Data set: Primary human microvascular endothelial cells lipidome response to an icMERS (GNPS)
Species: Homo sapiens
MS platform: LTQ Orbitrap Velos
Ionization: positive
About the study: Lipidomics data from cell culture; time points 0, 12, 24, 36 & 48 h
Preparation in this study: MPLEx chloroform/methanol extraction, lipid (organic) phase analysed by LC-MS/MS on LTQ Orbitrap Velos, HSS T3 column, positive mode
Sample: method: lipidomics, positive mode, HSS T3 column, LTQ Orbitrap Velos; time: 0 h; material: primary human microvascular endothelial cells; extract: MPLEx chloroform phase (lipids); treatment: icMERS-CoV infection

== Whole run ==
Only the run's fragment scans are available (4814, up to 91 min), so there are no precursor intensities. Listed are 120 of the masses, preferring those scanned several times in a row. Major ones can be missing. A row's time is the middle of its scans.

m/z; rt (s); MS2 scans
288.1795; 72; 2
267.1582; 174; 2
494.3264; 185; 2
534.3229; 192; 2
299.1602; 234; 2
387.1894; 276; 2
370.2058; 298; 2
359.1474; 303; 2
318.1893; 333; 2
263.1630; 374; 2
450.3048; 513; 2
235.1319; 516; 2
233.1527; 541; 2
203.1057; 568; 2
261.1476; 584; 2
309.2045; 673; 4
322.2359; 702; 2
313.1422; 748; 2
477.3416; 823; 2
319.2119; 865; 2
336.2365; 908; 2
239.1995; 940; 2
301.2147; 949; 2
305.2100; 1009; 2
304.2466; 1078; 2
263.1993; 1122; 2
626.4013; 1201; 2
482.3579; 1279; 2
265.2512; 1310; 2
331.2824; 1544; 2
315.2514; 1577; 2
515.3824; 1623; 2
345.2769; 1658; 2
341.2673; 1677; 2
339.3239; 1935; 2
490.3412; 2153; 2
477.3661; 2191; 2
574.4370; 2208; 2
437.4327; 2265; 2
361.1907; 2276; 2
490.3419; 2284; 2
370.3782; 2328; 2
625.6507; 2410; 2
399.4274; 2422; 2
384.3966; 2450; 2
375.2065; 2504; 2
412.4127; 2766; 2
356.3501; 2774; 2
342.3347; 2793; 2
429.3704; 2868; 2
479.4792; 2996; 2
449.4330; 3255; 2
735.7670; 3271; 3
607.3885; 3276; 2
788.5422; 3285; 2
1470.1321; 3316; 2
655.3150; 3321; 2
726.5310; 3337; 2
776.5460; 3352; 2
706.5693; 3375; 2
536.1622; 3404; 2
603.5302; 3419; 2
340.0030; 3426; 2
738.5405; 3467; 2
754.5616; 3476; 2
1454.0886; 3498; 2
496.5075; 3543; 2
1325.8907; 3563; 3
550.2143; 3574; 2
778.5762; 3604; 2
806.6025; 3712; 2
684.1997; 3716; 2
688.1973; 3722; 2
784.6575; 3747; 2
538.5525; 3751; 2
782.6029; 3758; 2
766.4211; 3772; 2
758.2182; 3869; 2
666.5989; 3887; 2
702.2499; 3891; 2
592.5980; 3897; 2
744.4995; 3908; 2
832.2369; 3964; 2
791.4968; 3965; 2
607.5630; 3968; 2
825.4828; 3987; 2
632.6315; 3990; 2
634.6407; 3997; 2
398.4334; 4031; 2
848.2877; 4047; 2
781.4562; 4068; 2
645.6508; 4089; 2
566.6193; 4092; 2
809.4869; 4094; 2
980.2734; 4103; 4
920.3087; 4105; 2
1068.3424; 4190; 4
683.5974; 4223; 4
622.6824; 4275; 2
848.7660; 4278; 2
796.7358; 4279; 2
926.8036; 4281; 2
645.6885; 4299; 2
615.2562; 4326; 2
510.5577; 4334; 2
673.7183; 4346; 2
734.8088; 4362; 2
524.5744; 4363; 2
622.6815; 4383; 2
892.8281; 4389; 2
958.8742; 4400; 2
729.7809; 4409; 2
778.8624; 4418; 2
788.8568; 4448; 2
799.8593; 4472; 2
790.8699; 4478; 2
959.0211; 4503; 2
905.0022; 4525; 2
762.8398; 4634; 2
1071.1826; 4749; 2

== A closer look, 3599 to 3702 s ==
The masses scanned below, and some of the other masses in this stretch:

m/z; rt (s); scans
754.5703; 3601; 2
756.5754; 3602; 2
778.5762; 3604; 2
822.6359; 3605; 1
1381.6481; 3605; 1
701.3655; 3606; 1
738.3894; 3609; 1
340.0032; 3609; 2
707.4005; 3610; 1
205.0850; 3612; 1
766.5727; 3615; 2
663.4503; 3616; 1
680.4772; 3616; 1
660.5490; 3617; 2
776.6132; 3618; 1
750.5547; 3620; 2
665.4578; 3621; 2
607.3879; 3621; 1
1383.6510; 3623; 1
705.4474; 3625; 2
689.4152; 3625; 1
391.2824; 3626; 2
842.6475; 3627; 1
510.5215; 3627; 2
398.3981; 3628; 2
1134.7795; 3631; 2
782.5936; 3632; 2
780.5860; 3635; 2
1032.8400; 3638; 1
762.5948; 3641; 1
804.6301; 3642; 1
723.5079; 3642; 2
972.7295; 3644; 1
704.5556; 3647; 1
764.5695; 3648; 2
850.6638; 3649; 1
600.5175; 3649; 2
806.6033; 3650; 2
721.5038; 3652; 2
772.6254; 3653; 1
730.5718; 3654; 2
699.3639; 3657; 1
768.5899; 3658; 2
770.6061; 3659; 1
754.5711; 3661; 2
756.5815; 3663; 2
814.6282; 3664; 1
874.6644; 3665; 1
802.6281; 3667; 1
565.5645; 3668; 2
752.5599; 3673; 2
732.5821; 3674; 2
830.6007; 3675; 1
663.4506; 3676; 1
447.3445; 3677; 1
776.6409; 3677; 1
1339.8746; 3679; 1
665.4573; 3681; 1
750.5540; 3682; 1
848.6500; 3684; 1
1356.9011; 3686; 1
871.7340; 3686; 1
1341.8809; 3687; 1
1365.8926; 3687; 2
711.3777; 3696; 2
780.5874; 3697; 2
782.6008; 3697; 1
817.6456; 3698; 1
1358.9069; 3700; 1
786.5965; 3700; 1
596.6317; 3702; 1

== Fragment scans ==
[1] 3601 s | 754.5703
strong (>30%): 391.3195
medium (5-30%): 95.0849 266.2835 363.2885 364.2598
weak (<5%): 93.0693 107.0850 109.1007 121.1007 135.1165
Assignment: Composition C43H81NO7P+; not identified further. Class: Glycerophospholipids.
Annotated peaks:
m/z 391.3195 C25H43O3+
m/z 364.2598 C18H39NO4P+
m/z 363.2885 C23H39O3+
m/z 266.2835 C18H36N+
m/z 121.1007 C9H13+
m/z 109.1007 C8H13+
m/z 95.0849 C7H11+

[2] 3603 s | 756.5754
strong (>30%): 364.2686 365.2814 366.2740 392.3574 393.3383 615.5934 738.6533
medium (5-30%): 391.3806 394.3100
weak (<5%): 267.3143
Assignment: Tentative composition C43H81NO7P+. The selected precursor is its M+2 isotope peak.

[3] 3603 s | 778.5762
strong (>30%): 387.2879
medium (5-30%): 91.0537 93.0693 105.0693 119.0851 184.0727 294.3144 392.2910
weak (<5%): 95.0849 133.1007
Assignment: Composition C45H81NO7P+; not identified further. Class: Glycerophospholipids.
Annotated peaks:
m/z 392.2910 C20H43NO4P+
m/z 387.2879 C25H39O3+
m/z 294.3144 C20H40N+
m/z 184.0727 C5H15NO4P+
m/z 133.1007 C10H13+
m/z 119.0851 C9H11+
m/z 105.0693 C8H9+
m/z 95.0849 C7H11+
m/z 93.0693 C7H9+
m/z 91.0537 C7H7+

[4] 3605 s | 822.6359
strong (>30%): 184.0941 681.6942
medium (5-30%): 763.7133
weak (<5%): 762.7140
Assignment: Tentative composition C48H89NO7P+. This scan alone may not settle the call. Much of the strong signal is not assigned to this ion.

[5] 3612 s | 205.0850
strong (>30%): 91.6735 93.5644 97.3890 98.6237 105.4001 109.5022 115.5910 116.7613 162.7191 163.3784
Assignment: Tentative composition C12H13O3+. This scan alone may not settle the call.

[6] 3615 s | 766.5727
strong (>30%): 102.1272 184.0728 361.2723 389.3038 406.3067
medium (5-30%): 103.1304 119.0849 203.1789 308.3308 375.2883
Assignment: Level 3: PC O-36:5 | C44H80NO7P | [M+H]+.
Annotated peaks:
m/z 406.3067 C21H45NO4P+
m/z 389.3038 C25H41O3+
m/z 375.2883 C24H39O3+
m/z 361.2723 C23H37O3+
m/z 308.3308 C21H42N+
m/z 203.1789 C15H23+
m/z 184.0728 C5H15NO4P+
m/z 119.0849 C9H11+
m/z 102.1272 C6H16N+

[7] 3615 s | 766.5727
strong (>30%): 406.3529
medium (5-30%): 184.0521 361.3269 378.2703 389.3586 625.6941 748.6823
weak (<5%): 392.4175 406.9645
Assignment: Tentative composition C44H81NO7P+.

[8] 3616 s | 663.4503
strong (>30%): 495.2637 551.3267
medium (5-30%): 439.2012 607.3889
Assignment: [M+H]+ of C42H63O4P; probably Tris(2,4-di-tert-butylphenyl)phosphate, CC(C)(C)c1ccc(OP(=O)(Oc2ccc(C(C)(C)C)cc2C(C)(C)C)Oc2ccc(C(C)(C)C)cc2C(C)(C)C)c(C(C)(C)C)c1 or a near isomer. Class: Organic phosphoric acids and derivatives.
Ranked candidates for C42H63O4P [M+H]+:
Tris(2,4-di-tert-butylphenyl)phosphate, CC(C)(C)c1ccc(OP(=O)(Oc2ccc(C(C)(C)C)cc2C(C)(C)C)Oc2ccc(C(C)(C)C)cc2C(C)(C)C)c(C(C)(C)C)c1 (0.40)
tris(3,5-ditert-butylphenyl) phosphate, CC(C)(C)c1cc(OP(=O)(Oc2cc(C(C)(C)C)cc(C(C)(C)C)c2)Oc2cc(C(C)(C)C)cc(C(C)(C)C)c2)cc(C(C)(C)C)c1 (0.04)
other (0.56)
Annotated peaks:
m/z 607.3889 C38H56O4P+ (loss of C4H8)
m/z 551.3267 C34H48O4P+ (loss of C8H16)
m/z 495.2637 C30H40O4P+ (loss of C12H24)
m/z 439.2012 C26H32O4P+

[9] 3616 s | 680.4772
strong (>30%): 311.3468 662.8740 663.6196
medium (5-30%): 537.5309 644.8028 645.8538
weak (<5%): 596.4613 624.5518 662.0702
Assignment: Composition C42H67NO4P+; not identified further. This ion alone may not settle the call. Much of the strong signal is not assigned to this ion.

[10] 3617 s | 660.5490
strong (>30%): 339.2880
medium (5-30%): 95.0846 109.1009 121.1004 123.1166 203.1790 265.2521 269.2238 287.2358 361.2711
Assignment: Composition C41H74NO5+; not identified further.
Annotated peaks:
m/z 361.2711 C23H37O3+
m/z 339.2880 C21H39O3+
m/z 287.2358 C20H31O+
m/z 265.2521 C18H33O+
m/z 203.1790 C15H23+
m/z 123.1166 C9H15+
m/z 121.1004 C9H13+
m/z 109.1009 C8H13+
m/z 95.0846 C7H11+

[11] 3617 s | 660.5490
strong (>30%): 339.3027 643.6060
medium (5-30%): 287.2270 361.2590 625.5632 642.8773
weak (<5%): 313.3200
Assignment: Composition C41H74NO5+; not identified further. This scan alone may not settle the call. Much of the strong signal is not assigned to this ion.

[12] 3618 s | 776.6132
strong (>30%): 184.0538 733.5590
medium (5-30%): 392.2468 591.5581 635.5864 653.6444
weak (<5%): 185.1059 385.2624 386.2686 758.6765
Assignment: Tentative composition C43H87NO8P+. This scan alone may not settle the call.
Annotated peaks:
m/z 653.6444 C42H85O4+ (loss of CH2NO4P)
m/z 386.2686 C24H36NO3+

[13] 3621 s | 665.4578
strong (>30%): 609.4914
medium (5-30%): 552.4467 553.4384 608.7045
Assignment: Composition C42H64O4P+; not identified further. The selected precursor is its M+2 isotope peak.

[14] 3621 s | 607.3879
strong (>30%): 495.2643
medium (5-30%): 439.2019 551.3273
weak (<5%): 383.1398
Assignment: Ion C38H56O4P+, likely [M+H]+ of C38H55O4P; structure open. Class: Organic phosphoric acids and derivatives.
Ranked candidates for C38H55O4P [M+H]+:
CC(C)(C)c1ccc(OP(=O)(Oc2ccc(C(C)(C)C)cc2C(C)(C)C)Oc2ccc(C(C)(C)C)cc2C(C)(C)C)cc1 (in silico) (0.16)
(2-tert-butylphenyl) bis(2,4-ditert-butylphenyl) phosphate, CC(C)(C)c1ccc(OP(=O)(Oc2ccccc2C(C)(C)C)Oc2ccc(C(C)(C)C)cc2C(C)(C)C)c(C(C)(C)C)c1 (0.04)
other (0.80)
Annotated peaks:
m/z 551.3273 C34H48O4P+ (loss of C4H8)
m/z 495.2643 C30H40O4P+ (loss of C8H16)
m/z 439.2019 C26H32O4P+ (loss of C12H24)

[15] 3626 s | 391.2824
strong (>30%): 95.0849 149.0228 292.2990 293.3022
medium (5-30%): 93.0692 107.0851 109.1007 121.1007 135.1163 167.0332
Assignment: Ion C24H39O4+, likely [M+H]+ of C24H38O4; structure open.
Annotated peaks:
m/z 167.0332 C8H7O4+
m/z 149.0228 C8H5O3+
m/z 135.1163 C10H15+
m/z 121.1007 C9H13+
m/z 109.1007 C8H13+
m/z 107.0851 C8H11+
m/z 95.0849 C7H11+
m/z 93.0692 C7H9+

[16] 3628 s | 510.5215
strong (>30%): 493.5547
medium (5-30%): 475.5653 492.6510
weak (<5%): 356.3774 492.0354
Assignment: Tentative composition C33H68NO2+. This scan alone may not settle the call. Much of the strong signal is not assigned to this ion.

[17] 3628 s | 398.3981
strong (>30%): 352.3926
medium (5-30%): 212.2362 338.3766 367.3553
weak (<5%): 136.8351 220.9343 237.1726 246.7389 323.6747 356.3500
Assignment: Composition C25H52NO2+; not identified further.
Ranked candidates for C25H51NO2 [M+H]+:
2-(octadecylamino)heptanoic acid, CCCCCCCCCCCCCCCCCCNC(CCCCC)C(=O)O (0.13)
2-(docosylamino)propanoic acid, CCCCCCCCCCCCCCCCCCCCCCNC(C)C(=O)O (0.06)
other (0.81)
Annotated peaks:
m/z 367.3553 C24H47O2+ (loss of CH5N)
m/z 356.3500 C22H46NO2+ (loss of C3H6)
m/z 352.3926 C24H50N+ (loss of CH2O2)
m/z 338.3766 C23H48N+ (loss of C2H4O2)
m/z 212.2362 C14H30N+ (loss of C11H22O2)

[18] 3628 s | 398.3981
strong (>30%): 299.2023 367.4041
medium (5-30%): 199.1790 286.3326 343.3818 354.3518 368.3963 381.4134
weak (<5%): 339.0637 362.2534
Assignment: Composition C25H52NO2+; not identified further. This scan alone may not settle the call.

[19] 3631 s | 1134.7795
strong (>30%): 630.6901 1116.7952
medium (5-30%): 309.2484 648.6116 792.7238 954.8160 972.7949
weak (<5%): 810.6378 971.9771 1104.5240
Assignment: Tentative composition C60H112NO18+. This scan alone may not settle the call.

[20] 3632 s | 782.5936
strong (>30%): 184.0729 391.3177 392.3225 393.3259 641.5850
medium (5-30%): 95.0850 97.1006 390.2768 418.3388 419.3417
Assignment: Tentative composition C45H83NO7P+. The selected precursor is its M+2 isotope peak.

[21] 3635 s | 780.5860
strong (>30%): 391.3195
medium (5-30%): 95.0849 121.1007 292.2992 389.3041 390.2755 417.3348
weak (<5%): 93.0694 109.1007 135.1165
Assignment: Ion C45H83NO7P+, likely [M+H]+ of C45H82NO7P; structure open. Class: Glycerophospholipids.
Annotated peaks:
m/z 417.3348 C27H45O3+
m/z 391.3195 C25H43O3+
m/z 389.3041 C25H41O3+
m/z 292.2992 C20H38N+
m/z 121.1007 C9H13+
m/z 109.1007 C8H13+
m/z 95.0849 C7H11+
m/z 93.0694 C7H9+

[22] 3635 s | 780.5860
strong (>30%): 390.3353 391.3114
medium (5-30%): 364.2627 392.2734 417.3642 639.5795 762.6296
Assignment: Composition C45H83NO7P+; not identified further. Class: Glycerophospholipids. This scan alone may not settle the call.
Annotated peaks:
m/z 639.5795 C40H80O3P+ (loss of C5H3NO4)
m/z 390.3353 C25H44NO2+
m/z 364.2627 C25H34NO+

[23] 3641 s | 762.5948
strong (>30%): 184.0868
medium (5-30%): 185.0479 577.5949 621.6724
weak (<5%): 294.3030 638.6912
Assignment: Tentative composition C42H85NO8P+. This scan alone may not settle the call.
Annotated peaks:
m/z 184.0868 C13H12O+•

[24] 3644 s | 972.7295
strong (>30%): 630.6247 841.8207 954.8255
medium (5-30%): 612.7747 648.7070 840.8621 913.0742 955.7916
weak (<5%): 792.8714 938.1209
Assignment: Tentative composition C54H102NO13+. Much of the strong signal is not assigned to this ion.

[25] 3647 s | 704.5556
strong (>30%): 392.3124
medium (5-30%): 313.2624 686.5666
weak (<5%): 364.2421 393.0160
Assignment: Tentative composition C39H79NO7P+. This scan alone may not settle the call.

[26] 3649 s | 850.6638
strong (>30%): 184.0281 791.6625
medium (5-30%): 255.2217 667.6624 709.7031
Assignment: Tentative composition C50H93NO7P+. This scan alone may not settle the call.
Annotated peaks:
m/z 791.6625 C49H92O5P+ (loss of CHNO2)
m/z 184.0281 C8H9O3P+•

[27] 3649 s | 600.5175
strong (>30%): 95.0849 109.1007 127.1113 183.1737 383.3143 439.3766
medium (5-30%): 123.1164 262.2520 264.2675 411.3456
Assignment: triacylglycerol; TG 32:0; C35H66O6; [M+NH4]+.
Annotated peaks:
m/z 439.3766 C27H51O4+ (loss of C8H19NO2)
m/z 411.3456 C25H47O4+ (loss of C10H23NO2)
m/z 383.3143 C23H43O4+
m/z 264.2675 C18H34N+
m/z 262.2520 C18H32N+
m/z 183.1737 C12H23O+
m/z 127.1113 C8H15O+
m/z 123.1164 C9H15+
m/z 109.1007 C8H13+
m/z 95.0849 C7H11+

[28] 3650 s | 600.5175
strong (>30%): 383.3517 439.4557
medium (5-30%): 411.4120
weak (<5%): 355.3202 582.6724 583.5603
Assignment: Ion C35H70NO6+, likely [M+NH4]+ of C35H66O6; structure open. Class: Glycerolipids. This scan alone may not settle the call.
Annotated peaks:
m/z 383.3517 C24H47O3+

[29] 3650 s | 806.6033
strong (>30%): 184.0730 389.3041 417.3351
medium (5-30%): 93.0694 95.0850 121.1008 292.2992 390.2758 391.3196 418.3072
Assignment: Composition C47H85NO7P+; not identified further. Class: Glycerophospholipids.
Annotated peaks:
m/z 417.3351 C27H45O3+
m/z 391.3196 C25H43O3+
m/z 389.3041 C25H41O3+
m/z 292.2992 C20H38N+
m/z 184.0730 C5H15NO4P+
m/z 121.1008 C9H13+
m/z 95.0850 C7H11+
m/z 93.0694 C7H9+

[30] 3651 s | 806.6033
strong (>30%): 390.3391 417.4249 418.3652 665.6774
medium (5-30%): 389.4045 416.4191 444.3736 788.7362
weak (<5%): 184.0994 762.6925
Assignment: Tentatively the lipid PE 42:4 (C47H86NO8P, [M+H-H2O]+).
Annotated peaks:
m/z 418.3652 C27H48NO2+

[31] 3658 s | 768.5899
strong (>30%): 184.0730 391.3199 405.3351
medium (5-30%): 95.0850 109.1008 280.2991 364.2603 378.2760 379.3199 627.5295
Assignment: Tentative composition C44H83NO7P+.
Annotated peaks:
m/z 627.5295 C41H71O4+
m/z 405.3351 C26H45O3+
m/z 391.3199 C25H43O3+
m/z 379.3199 C24H43O3+
m/z 280.2991 C19H38N+
m/z 184.0730 C5H15NO4P+
m/z 109.1008 C8H13+
m/z 95.0850 C7H11+

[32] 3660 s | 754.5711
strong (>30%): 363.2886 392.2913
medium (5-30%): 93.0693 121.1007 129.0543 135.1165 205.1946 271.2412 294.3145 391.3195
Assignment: Composition C43H81NO7P+; not identified further.
Annotated peaks:
m/z 391.3195 C25H43O3+
m/z 363.2886 C23H39O3+
m/z 294.3145 C20H40N+
m/z 271.2412 C20H31+
m/z 205.1946 C15H25+
m/z 135.1165 C10H15+
m/z 129.0543 C6H9O3+
m/z 121.1007 C9H13+
m/z 93.0693 C7H9+

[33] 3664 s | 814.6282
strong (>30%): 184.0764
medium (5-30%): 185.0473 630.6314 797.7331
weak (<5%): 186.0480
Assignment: Composition C46H89NO8P+; not identified further.

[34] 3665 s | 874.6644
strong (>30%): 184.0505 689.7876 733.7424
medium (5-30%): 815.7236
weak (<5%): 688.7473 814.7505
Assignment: Tentative composition C52H93NO7P+. This scan alone may not settle the call.
Annotated peaks:
m/z 184.0505 C12H8O2+•

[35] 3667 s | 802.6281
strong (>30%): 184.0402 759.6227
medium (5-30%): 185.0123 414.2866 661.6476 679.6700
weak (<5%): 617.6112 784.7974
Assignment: Composition C45H89NO8P+; not identified further. This scan alone may not settle the call.

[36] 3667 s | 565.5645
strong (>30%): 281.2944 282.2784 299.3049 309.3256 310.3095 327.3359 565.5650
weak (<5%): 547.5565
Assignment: [M+H]+ of C36H72N2O2; probably N-[2-(hexadecanoylamino)ethyl]octadecanamide, CCCCCCCCCCCCCCCCCC(=O)NCCNC(=O)CCCCCCCCCCCCCCC or a near isomer. Class: Fatty Acyls.
Annotated peaks:
m/z 565.5650 C36H73N2O2+ (precursor)
m/z 547.5565 C36H71N2O+ (loss of H2O)
m/z 327.3359 C20H43N2O+
m/z 310.3095 C20H40NO+
m/z 309.3256 C20H41N2+
m/z 299.3049 C18H39N2O+
m/z 282.2784 C18H36NO+
m/z 281.2944 C18H37N2+

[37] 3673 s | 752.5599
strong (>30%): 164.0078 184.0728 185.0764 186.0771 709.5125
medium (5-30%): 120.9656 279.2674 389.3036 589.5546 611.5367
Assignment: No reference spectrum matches. Formula: undetermined.

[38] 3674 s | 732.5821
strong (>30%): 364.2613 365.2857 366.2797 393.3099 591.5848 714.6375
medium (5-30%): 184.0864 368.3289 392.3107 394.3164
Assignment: Tentative composition C41H83NO7P+. This scan alone may not settle the call.
Annotated peaks:
m/z 393.3099 C21H46O4P+
m/z 368.3289 C26H42N+
m/z 366.2797 C25H36NO+

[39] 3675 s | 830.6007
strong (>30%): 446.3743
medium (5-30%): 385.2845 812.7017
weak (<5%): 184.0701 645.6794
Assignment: Tentative composition C49H85NO7P+. This scan alone may not settle the call.
Annotated peaks:
m/z 385.2845 C22H42O3P+

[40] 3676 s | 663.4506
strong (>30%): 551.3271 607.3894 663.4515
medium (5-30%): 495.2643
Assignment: [M+H]+ of C42H63O4P, probably Tris(2,4-di-tert-butylphenyl)phosphate, CC(C)(C)c1ccc(OP(=O)(Oc2ccc(C(C)(C)C)cc2C(C)(C)C)Oc2ccc(C(C)(C)C)cc2C(C)(C)C)c(C(C)(C)C)c1. Class: Organic phosphoric acids and derivatives.
Ranked candidates for C42H63O4P [M+H]+:
Tris(2,4-di-tert-butylphenyl)phosphate, CC(C)(C)c1ccc(OP(=O)(Oc2ccc(C(C)(C)C)cc2C(C)(C)C)Oc2ccc(C(C)(C)C)cc2C(C)(C)C)c(C(C)(C)C)c1 (0.78)
other (0.22)
Annotated peaks:
m/z 663.4515 C42H64O4P+ (precursor)
m/z 607.3894 C38H56O4P+ (loss of C4H8)
m/z 551.3271 C34H48O4P+ (loss of C8H16)
m/z 495.2643 C30H40O4P+ (loss of C12H24)

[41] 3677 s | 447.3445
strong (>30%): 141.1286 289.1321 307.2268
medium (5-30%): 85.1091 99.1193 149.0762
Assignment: Tentative composition C28H47O4+. Much of the strong signal is not assigned to this ion.

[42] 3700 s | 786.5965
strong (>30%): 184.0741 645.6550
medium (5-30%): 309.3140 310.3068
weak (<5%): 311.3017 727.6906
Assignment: PC 36:2, C44H84NO8P, [M+H]+; phosphatidylcholine by its class-specific fragments.
Annotated peaks:
m/z 309.3140 C21H41O+

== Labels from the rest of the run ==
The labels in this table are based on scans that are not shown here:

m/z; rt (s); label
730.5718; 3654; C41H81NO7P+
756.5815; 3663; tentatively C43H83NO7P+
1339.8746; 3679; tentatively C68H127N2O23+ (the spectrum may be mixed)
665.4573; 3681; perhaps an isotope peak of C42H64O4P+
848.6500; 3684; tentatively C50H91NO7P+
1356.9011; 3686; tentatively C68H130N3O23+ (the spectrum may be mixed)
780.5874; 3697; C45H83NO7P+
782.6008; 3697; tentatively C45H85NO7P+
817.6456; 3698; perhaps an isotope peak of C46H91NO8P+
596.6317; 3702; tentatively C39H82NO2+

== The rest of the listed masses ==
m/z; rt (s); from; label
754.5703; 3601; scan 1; C43H81NO7P+
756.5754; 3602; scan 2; perhaps an isotope peak of C43H81NO7P+
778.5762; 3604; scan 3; C45H81NO7P+
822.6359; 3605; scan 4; tentatively C48H89NO7P+ (the spectrum may be mixed)
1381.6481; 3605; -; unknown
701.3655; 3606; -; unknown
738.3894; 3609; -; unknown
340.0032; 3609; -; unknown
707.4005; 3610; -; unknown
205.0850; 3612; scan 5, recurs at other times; tentatively C12H13O3+ (perhaps background, or a peak's tail)
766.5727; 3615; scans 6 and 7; PC O-36:5, C44H80NO7P [M+H]+
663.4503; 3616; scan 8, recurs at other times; likely Tris(2,4-di-tert-butylphenyl)phosphate or an isomer, C42H63O4P [M+H]+, usually a lab contaminant (perhaps background, or a peak's tail)
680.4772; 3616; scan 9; probably C42H67NO4P+ (the spectrum may be mixed)
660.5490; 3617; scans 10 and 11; C41H74NO5+
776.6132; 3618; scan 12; tentatively C43H87NO8P+
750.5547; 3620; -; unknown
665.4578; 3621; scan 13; perhaps an isotope peak of C42H64O4P+
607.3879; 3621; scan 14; probably C38H55O4P [M+H]+
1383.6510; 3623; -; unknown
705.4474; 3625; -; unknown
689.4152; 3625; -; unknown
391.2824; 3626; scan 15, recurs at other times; probably C24H38O4 [M+H]+ (perhaps background, or a peak's tail)
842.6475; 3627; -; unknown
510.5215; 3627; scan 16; tentatively C33H68NO2+ (the spectrum may be mixed)
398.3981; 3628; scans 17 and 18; C25H52NO2+
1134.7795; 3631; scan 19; tentatively C60H112NO18+
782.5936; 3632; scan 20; perhaps an isotope peak of C45H83NO7P+
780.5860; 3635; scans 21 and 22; probably C45H82NO7P [M+H]+
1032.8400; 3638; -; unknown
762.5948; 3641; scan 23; tentatively C42H85NO8P+
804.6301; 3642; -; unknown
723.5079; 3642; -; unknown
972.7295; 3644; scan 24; tentatively C54H102NO13+ (the spectrum may be mixed)
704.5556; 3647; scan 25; tentatively C39H79NO7P+
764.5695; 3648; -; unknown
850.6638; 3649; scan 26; tentatively C50H93NO7P+
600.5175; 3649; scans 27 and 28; TG 32:0, C35H66O6 [M+NH4]+
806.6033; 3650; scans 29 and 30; tentatively PE 42:4, C47H86NO8P [M+H-H2O]+
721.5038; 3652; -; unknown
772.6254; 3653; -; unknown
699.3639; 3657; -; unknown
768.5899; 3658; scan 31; tentatively C44H83NO7P+
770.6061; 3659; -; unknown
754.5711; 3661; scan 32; C43H81NO7P+
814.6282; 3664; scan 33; probably C46H89NO8P+
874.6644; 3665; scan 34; tentatively C52H93NO7P+
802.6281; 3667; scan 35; probably C45H89NO8P+
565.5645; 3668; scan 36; likely N-[2-(hexadecanoylamino)ethyl]octadecanamide or an isomer, C36H72N2O2 [M+H]+, usually a lab contaminant
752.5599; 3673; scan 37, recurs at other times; unknown (perhaps background, or a peak's tail)
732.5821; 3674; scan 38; tentatively C41H83NO7P+
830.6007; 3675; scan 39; tentatively C49H85NO7P+
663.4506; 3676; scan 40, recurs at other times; likely Tris(2,4-di-tert-butylphenyl)phosphate, C42H63O4P [M+H]+, usually a lab contaminant (perhaps background, or a peak's tail)
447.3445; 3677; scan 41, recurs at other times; tentatively C28H47O4+ (the spectrum may be mixed) (perhaps background, or a peak's tail)
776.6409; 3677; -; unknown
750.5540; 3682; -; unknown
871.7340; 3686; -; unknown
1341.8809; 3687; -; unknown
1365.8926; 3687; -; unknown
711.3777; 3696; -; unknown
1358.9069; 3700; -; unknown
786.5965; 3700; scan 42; PC 36:2, C44H84NO8P [M+H]+